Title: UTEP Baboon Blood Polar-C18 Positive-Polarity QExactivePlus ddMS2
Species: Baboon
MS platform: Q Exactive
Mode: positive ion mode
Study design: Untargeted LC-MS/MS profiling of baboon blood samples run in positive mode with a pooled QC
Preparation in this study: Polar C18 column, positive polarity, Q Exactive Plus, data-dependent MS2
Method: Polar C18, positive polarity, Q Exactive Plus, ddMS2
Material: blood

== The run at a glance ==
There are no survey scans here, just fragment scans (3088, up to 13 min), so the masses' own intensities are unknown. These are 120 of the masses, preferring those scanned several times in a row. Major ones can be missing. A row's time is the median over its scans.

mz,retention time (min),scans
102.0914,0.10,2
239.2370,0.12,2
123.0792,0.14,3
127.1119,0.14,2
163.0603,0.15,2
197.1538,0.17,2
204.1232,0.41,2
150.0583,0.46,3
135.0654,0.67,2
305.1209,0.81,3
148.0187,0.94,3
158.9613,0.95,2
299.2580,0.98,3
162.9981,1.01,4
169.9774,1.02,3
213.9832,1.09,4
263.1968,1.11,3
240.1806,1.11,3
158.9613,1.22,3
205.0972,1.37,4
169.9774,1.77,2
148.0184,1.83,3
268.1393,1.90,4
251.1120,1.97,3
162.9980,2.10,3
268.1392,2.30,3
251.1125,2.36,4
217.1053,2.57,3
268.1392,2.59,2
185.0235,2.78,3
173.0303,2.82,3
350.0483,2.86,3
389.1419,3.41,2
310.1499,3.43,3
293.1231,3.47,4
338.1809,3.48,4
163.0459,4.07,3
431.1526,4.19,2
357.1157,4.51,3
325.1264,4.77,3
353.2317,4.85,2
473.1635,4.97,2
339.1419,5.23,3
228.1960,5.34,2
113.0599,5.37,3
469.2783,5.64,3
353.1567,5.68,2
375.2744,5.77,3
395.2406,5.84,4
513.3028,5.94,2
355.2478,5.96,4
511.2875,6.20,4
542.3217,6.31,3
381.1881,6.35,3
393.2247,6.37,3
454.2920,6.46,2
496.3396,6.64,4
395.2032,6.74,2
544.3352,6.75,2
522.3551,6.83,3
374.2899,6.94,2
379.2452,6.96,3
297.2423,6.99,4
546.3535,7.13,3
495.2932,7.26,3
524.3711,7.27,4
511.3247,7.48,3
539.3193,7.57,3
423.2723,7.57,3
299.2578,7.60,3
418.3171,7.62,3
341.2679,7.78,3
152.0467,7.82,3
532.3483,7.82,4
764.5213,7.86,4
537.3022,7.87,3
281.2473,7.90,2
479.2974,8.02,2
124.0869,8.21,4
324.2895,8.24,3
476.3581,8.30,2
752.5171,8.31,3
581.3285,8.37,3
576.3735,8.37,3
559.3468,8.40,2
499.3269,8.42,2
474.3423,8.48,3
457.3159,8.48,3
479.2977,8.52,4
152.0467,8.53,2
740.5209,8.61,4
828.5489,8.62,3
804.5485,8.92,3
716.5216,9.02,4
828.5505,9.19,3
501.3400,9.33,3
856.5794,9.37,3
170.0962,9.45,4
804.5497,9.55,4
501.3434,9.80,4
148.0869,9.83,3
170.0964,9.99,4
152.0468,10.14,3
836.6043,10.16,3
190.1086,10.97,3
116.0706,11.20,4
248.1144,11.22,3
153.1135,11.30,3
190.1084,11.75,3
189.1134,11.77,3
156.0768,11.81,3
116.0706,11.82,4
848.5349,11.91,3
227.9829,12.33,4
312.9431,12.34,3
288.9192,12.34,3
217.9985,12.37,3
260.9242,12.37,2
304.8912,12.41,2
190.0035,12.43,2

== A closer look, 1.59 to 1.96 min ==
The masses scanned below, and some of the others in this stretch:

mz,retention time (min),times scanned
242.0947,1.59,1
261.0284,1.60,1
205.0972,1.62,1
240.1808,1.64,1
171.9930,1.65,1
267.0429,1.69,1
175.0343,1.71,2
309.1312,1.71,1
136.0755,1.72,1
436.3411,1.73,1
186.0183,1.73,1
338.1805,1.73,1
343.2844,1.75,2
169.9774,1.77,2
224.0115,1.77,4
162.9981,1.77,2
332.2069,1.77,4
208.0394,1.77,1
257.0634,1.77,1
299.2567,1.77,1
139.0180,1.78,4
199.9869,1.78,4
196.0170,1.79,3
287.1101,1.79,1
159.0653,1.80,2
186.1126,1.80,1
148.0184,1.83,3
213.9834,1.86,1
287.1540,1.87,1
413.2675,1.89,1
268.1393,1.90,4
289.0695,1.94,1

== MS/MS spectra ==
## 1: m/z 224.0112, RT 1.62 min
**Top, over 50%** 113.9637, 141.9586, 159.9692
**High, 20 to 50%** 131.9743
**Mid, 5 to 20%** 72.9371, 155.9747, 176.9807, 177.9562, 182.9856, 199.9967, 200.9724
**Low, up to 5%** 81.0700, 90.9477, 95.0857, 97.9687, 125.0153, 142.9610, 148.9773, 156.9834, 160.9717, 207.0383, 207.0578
Likely inorganic or metal-containing ion.

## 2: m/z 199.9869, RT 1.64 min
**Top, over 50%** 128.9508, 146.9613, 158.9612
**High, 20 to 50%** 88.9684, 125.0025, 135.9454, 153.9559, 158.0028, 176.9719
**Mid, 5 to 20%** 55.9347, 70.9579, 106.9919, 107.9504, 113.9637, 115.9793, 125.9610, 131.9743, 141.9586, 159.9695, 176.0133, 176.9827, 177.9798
Likely inorganic or metal-containing ion.

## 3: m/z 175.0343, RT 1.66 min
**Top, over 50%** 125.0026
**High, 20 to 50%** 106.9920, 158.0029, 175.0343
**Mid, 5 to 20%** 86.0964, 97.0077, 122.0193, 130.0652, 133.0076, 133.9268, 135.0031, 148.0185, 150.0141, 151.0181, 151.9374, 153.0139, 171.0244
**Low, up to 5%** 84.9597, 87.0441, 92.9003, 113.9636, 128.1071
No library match. Formula: undetermined.

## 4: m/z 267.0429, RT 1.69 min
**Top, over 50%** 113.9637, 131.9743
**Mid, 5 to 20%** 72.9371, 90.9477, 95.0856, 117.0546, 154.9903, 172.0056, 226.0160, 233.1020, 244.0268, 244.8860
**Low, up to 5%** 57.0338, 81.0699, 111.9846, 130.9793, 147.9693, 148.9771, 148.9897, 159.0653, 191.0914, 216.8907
Reads as iron adduct ion (FeC10H15N2O3+).

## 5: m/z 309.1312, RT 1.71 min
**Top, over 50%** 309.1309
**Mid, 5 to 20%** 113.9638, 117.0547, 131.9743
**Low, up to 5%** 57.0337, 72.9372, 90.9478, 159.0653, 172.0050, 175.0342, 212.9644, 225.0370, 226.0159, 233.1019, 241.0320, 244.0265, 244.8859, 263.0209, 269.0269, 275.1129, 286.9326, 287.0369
Best ion formula, uncertain: C14H22NaO6+. This ion alone may not settle the call.

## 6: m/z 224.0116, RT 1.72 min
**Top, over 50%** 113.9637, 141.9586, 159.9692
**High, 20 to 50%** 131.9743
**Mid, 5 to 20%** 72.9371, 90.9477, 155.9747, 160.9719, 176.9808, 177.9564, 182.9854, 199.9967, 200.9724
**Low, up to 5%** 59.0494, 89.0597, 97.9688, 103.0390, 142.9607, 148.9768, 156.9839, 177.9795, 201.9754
Likely inorganic or metal-containing ion.

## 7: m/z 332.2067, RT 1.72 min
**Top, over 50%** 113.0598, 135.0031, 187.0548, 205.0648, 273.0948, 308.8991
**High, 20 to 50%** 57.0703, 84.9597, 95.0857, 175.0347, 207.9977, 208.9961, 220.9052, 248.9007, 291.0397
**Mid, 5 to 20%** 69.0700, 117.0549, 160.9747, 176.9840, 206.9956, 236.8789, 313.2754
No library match. Formula: undetermined. By mass alone: 117.0549 C5H9O3+, 113.0598 C6H9O2+, 95.0857 C7H11+, 69.0700 C5H9+, 57.0703 C4H9+.

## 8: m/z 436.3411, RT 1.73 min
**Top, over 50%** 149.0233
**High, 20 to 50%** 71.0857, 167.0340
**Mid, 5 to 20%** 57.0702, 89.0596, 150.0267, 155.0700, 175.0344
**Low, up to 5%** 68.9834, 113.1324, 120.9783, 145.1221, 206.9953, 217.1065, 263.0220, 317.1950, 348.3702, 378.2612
Likely formula C26H42O4 ([M+NH4]+, ion C26H46NO4+).
Ranked candidates for C26H42O4 [M+NH4]+: Dinonyl phthalate, CCCCCCCCCOC(=O)c1ccccc1C(=O)OCCCCCCCCC 11%; Octyl decyl phthalate, CCCCCCCCCCOC(=O)c1ccccc1C(=O)OCCCCCCCC 5%; 1-O-heptyl 2-O-undecyl benzene-1,2-dicarboxylate, CCCCCCCCCCCOC(=O)c1ccccc1C(=O)OCCCCCCC 4%; bis(2-ethylheptyl) benzene-1,2-dicarboxylate, CCCCCC(CC)COC(=O)c1ccccc1C(=O)OCC(CC)CCCCC 3%; something else 77%
Peak formulas, by exact mass: 167.0340 C8H7O4+; 155.0700 C8H11O3+; 149.0233 C8H5O3+; 71.0857 C5H11+; 57.0702 C4H9+

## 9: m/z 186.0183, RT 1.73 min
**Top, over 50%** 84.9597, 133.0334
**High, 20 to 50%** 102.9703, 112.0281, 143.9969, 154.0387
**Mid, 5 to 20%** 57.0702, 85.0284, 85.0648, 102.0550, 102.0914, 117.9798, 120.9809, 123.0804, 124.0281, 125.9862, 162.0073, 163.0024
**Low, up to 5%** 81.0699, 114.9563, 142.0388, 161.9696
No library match. Formula: undetermined. By mass alone: 102.0550 C4H8NO2+.

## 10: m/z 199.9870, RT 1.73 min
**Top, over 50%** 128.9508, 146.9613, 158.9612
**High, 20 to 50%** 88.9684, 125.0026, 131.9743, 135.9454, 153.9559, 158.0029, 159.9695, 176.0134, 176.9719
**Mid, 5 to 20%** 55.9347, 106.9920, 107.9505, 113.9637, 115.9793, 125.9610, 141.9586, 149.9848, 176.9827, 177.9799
Reads as iron adduct ion (FeC5H8N2O3+).

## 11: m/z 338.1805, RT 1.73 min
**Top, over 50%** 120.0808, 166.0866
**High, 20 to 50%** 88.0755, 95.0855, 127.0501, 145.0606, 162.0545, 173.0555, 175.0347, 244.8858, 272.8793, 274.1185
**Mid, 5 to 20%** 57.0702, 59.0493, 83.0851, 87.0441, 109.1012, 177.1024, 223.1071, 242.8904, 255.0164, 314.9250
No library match. Formula: undetermined. By mass alone: 173.0555 C6H9N2O4+, 166.0866 C9H12NO2+, 145.0606 C5H9N2O3+, 127.0501 C5H7N2O2+, 120.0808 C8H10N+, 109.1012 C8H13+, 95.0855 C7H11+, 88.0755 C4H10NO+, 87.0441 C4H7O2+, 83.0851 C6H11+, 59.0493 C3H7O+, 57.0702 C4H9+. Commonly read as 120.0808 (phenylalanine immonium), though other structures fit.

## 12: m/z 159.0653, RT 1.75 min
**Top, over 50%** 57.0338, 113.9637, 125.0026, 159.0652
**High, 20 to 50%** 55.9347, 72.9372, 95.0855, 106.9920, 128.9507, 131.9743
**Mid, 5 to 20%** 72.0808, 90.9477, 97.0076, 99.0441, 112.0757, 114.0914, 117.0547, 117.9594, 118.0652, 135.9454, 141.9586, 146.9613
Likely formula C7H10O4 ([M+H]+, ion C7H11O4+). Much of the strong signal is not assigned to this ion.

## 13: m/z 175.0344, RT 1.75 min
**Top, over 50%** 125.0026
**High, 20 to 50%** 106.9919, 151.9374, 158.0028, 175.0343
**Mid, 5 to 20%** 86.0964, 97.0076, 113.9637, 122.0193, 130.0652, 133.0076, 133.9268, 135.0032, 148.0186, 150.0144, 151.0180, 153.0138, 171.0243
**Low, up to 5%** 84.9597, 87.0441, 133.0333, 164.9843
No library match. Formula: undetermined.

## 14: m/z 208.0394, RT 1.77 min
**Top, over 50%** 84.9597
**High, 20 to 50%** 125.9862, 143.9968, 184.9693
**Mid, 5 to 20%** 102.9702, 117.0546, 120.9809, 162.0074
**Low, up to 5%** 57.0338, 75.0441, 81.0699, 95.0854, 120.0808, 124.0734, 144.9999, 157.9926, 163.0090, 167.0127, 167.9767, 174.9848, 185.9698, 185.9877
Reads as calcium adduct ion (CaC7H10N3O2+).

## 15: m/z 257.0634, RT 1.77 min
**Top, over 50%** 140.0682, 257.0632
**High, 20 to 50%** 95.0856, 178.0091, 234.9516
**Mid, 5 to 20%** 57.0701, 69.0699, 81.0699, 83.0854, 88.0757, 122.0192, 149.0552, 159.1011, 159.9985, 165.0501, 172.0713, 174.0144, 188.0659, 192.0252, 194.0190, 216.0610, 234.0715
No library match. Formula: undetermined. By mass alone: 69.0699 C5H9+, 57.0701 C4H9+.

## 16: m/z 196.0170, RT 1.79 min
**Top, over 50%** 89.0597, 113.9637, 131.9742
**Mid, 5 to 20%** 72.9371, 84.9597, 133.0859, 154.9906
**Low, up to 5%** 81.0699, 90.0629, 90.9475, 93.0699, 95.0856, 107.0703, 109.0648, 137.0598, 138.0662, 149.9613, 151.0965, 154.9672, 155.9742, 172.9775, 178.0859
Reads as iron adduct ion (FeC6H10N3O+).

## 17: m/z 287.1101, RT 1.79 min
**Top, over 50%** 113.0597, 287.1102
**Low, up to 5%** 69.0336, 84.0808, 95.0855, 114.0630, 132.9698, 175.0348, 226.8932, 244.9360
Best ion formula, uncertain: C11H20NaO7+. The call may need more than this one scan.
Peak formulas, by exact mass: 287.1102 C11H20NaO7+ precursor; 113.0597 C6H9O2+ loss of C5H11NaO5; 69.0336 C4H5O+

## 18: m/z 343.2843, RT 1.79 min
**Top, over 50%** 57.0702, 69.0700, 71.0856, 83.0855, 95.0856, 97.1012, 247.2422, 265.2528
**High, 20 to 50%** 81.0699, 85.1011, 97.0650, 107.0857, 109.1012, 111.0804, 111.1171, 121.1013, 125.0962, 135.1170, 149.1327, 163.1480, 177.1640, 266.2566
[M+H]+ of C20H38O4; a weak lead is 9-acetyloxyoctadecanoic acid, CCCCCCCCCC(CCCCCCCC(=O)O)OC(C)=O or something close to it.
Ranked candidates for C20H38O4 [M+H]+: 9-acetyloxyoctadecanoic acid, CCCCCCCCCC(CCCCCCCC(=O)O)OC(C)=O 5%; 12-acetyloxyoctadecanoic acid, CCCCCCC(CCCCCCCCCCC(=O)O)OC(C)=O 5%; 8-acetyloxyoctadecanoic acid, CCCCCCCCCCC(CCCCCCC(=O)O)OC(C)=O 5%; 10-acetyloxyoctadecanoic acid, CCCCCCCCC(CCCCCCCCC(=O)O)OC(C)=O 3%; something else 82%
Peak formulas, by exact mass: 265.2528 C18H33O+ loss of C2H6O3; 247.2422 C18H31+; 177.1640 C13H21+; 163.1480 C12H19+; 149.1327 C11H17+; 135.1170 C10H15+; 125.0962 C8H13O+; 121.1013 C9H13+; 111.1171 C8H15+; 111.0804 C7H11O+; 109.1012 C8H13+; 107.0857 C8H11+; 97.1012 C7H13+; 97.0650 C6H9O+; 95.0856 C7H11+; 85.1011 C6H13+; 83.0855 C6H11+; 81.0699 C6H9+; 71.0856 C5H11+; 69.0700 C5H9+; 57.0702 C4H9+

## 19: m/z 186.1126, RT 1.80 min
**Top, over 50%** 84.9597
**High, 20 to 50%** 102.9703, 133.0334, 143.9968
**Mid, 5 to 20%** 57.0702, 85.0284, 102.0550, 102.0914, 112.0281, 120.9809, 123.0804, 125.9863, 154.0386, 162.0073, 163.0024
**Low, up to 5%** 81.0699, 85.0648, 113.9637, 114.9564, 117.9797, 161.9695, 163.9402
Best ion formula, uncertain: C9H16NO3+. The call may need more than this one scan. Much of the strong signal is not assigned to this ion.

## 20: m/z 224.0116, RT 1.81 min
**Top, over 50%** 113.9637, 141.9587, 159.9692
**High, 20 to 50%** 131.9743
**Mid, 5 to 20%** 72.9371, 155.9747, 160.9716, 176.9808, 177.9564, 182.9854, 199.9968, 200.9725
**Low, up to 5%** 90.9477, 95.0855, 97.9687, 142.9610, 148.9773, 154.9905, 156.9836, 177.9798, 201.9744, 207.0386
Likely inorganic or metal-containing ion.

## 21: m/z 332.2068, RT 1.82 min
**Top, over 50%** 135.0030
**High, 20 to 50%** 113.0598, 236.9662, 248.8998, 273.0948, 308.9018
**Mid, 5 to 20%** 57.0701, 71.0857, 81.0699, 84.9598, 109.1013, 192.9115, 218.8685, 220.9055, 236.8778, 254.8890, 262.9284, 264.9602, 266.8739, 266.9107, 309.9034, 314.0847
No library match. Formula: undetermined. By mass alone: 113.0598 C6H9O2+, 109.1013 C8H13+, 81.0699 C6H9+, 71.0857 C5H11+, 57.0701 C4H9+.

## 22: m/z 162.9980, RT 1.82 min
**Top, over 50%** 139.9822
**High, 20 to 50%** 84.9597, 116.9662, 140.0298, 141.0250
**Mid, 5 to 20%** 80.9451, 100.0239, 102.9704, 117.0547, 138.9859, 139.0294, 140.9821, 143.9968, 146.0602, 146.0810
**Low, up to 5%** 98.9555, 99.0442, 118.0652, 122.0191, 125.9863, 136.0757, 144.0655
Likely inorganic or metal-containing ion.

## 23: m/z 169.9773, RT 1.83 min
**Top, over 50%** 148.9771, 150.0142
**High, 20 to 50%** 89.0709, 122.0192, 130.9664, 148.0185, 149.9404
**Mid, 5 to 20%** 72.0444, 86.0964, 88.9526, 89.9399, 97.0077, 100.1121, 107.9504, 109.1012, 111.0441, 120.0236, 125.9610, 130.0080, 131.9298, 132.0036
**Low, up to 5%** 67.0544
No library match. Formula: undetermined.

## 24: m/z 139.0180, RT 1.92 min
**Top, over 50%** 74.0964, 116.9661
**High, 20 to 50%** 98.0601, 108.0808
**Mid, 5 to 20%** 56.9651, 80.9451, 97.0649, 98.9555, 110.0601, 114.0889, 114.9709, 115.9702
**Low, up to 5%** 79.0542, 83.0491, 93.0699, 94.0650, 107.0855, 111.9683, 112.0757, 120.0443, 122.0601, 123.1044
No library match. Formula: undetermined.

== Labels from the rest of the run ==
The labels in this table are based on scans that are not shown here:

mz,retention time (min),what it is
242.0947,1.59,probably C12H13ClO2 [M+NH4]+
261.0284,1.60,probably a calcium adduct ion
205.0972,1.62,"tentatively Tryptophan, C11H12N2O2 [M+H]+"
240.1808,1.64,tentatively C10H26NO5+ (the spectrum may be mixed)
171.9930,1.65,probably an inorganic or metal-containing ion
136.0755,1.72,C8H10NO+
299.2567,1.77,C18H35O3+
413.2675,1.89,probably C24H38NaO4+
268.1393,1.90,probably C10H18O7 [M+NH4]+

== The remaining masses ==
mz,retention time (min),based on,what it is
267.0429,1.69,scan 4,probably an iron adduct ion
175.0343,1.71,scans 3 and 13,unknown
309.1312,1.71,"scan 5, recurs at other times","tentatively C14H22NaO6+ (perhaps background, or a peak's tail)"
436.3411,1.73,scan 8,probably C26H42O4 [M+NH4]+
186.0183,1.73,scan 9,unknown
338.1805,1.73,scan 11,unknown
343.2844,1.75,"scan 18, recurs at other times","tentatively 9-acetyloxyoctadecanoic acid or an isomer, C20H38O4 [M+H]+ (perhaps background, or a peak's tail)"
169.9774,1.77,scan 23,unknown
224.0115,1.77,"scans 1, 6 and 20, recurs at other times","probably an inorganic or metal-containing ion (perhaps background, or a peak's tail)"
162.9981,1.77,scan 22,probably an inorganic or metal-containing ion
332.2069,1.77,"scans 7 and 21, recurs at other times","unknown (perhaps background, or a peak's tail)"
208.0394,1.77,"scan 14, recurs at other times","probably a calcium adduct ion (perhaps background, or a peak's tail)"
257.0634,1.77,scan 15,unknown
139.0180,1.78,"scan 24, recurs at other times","unknown (perhaps background, or a peak's tail)"
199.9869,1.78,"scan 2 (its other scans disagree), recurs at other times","probably an inorganic or metal-containing ion (perhaps background, or a peak's tail)"
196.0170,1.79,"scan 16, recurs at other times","probably an iron adduct ion (perhaps background, or a peak's tail)"
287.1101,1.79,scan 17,tentatively C11H20NaO7+
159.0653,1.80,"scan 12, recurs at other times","probably C7H10O4 [M+H]+ (the spectrum may be mixed) (perhaps background, or a peak's tail)"
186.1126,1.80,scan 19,tentatively C9H16NO3+ (the spectrum may be mixed)
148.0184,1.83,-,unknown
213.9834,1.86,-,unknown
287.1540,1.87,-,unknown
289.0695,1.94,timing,probably [M+K]+ of the molecule that gives 268.1393 (C10H18O7)

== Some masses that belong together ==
- At 1.90 min, 2 masses probably come from one molecule, C10H18O7: 268.1393 [M+NH4]+ and 289.0695 [M+K]+.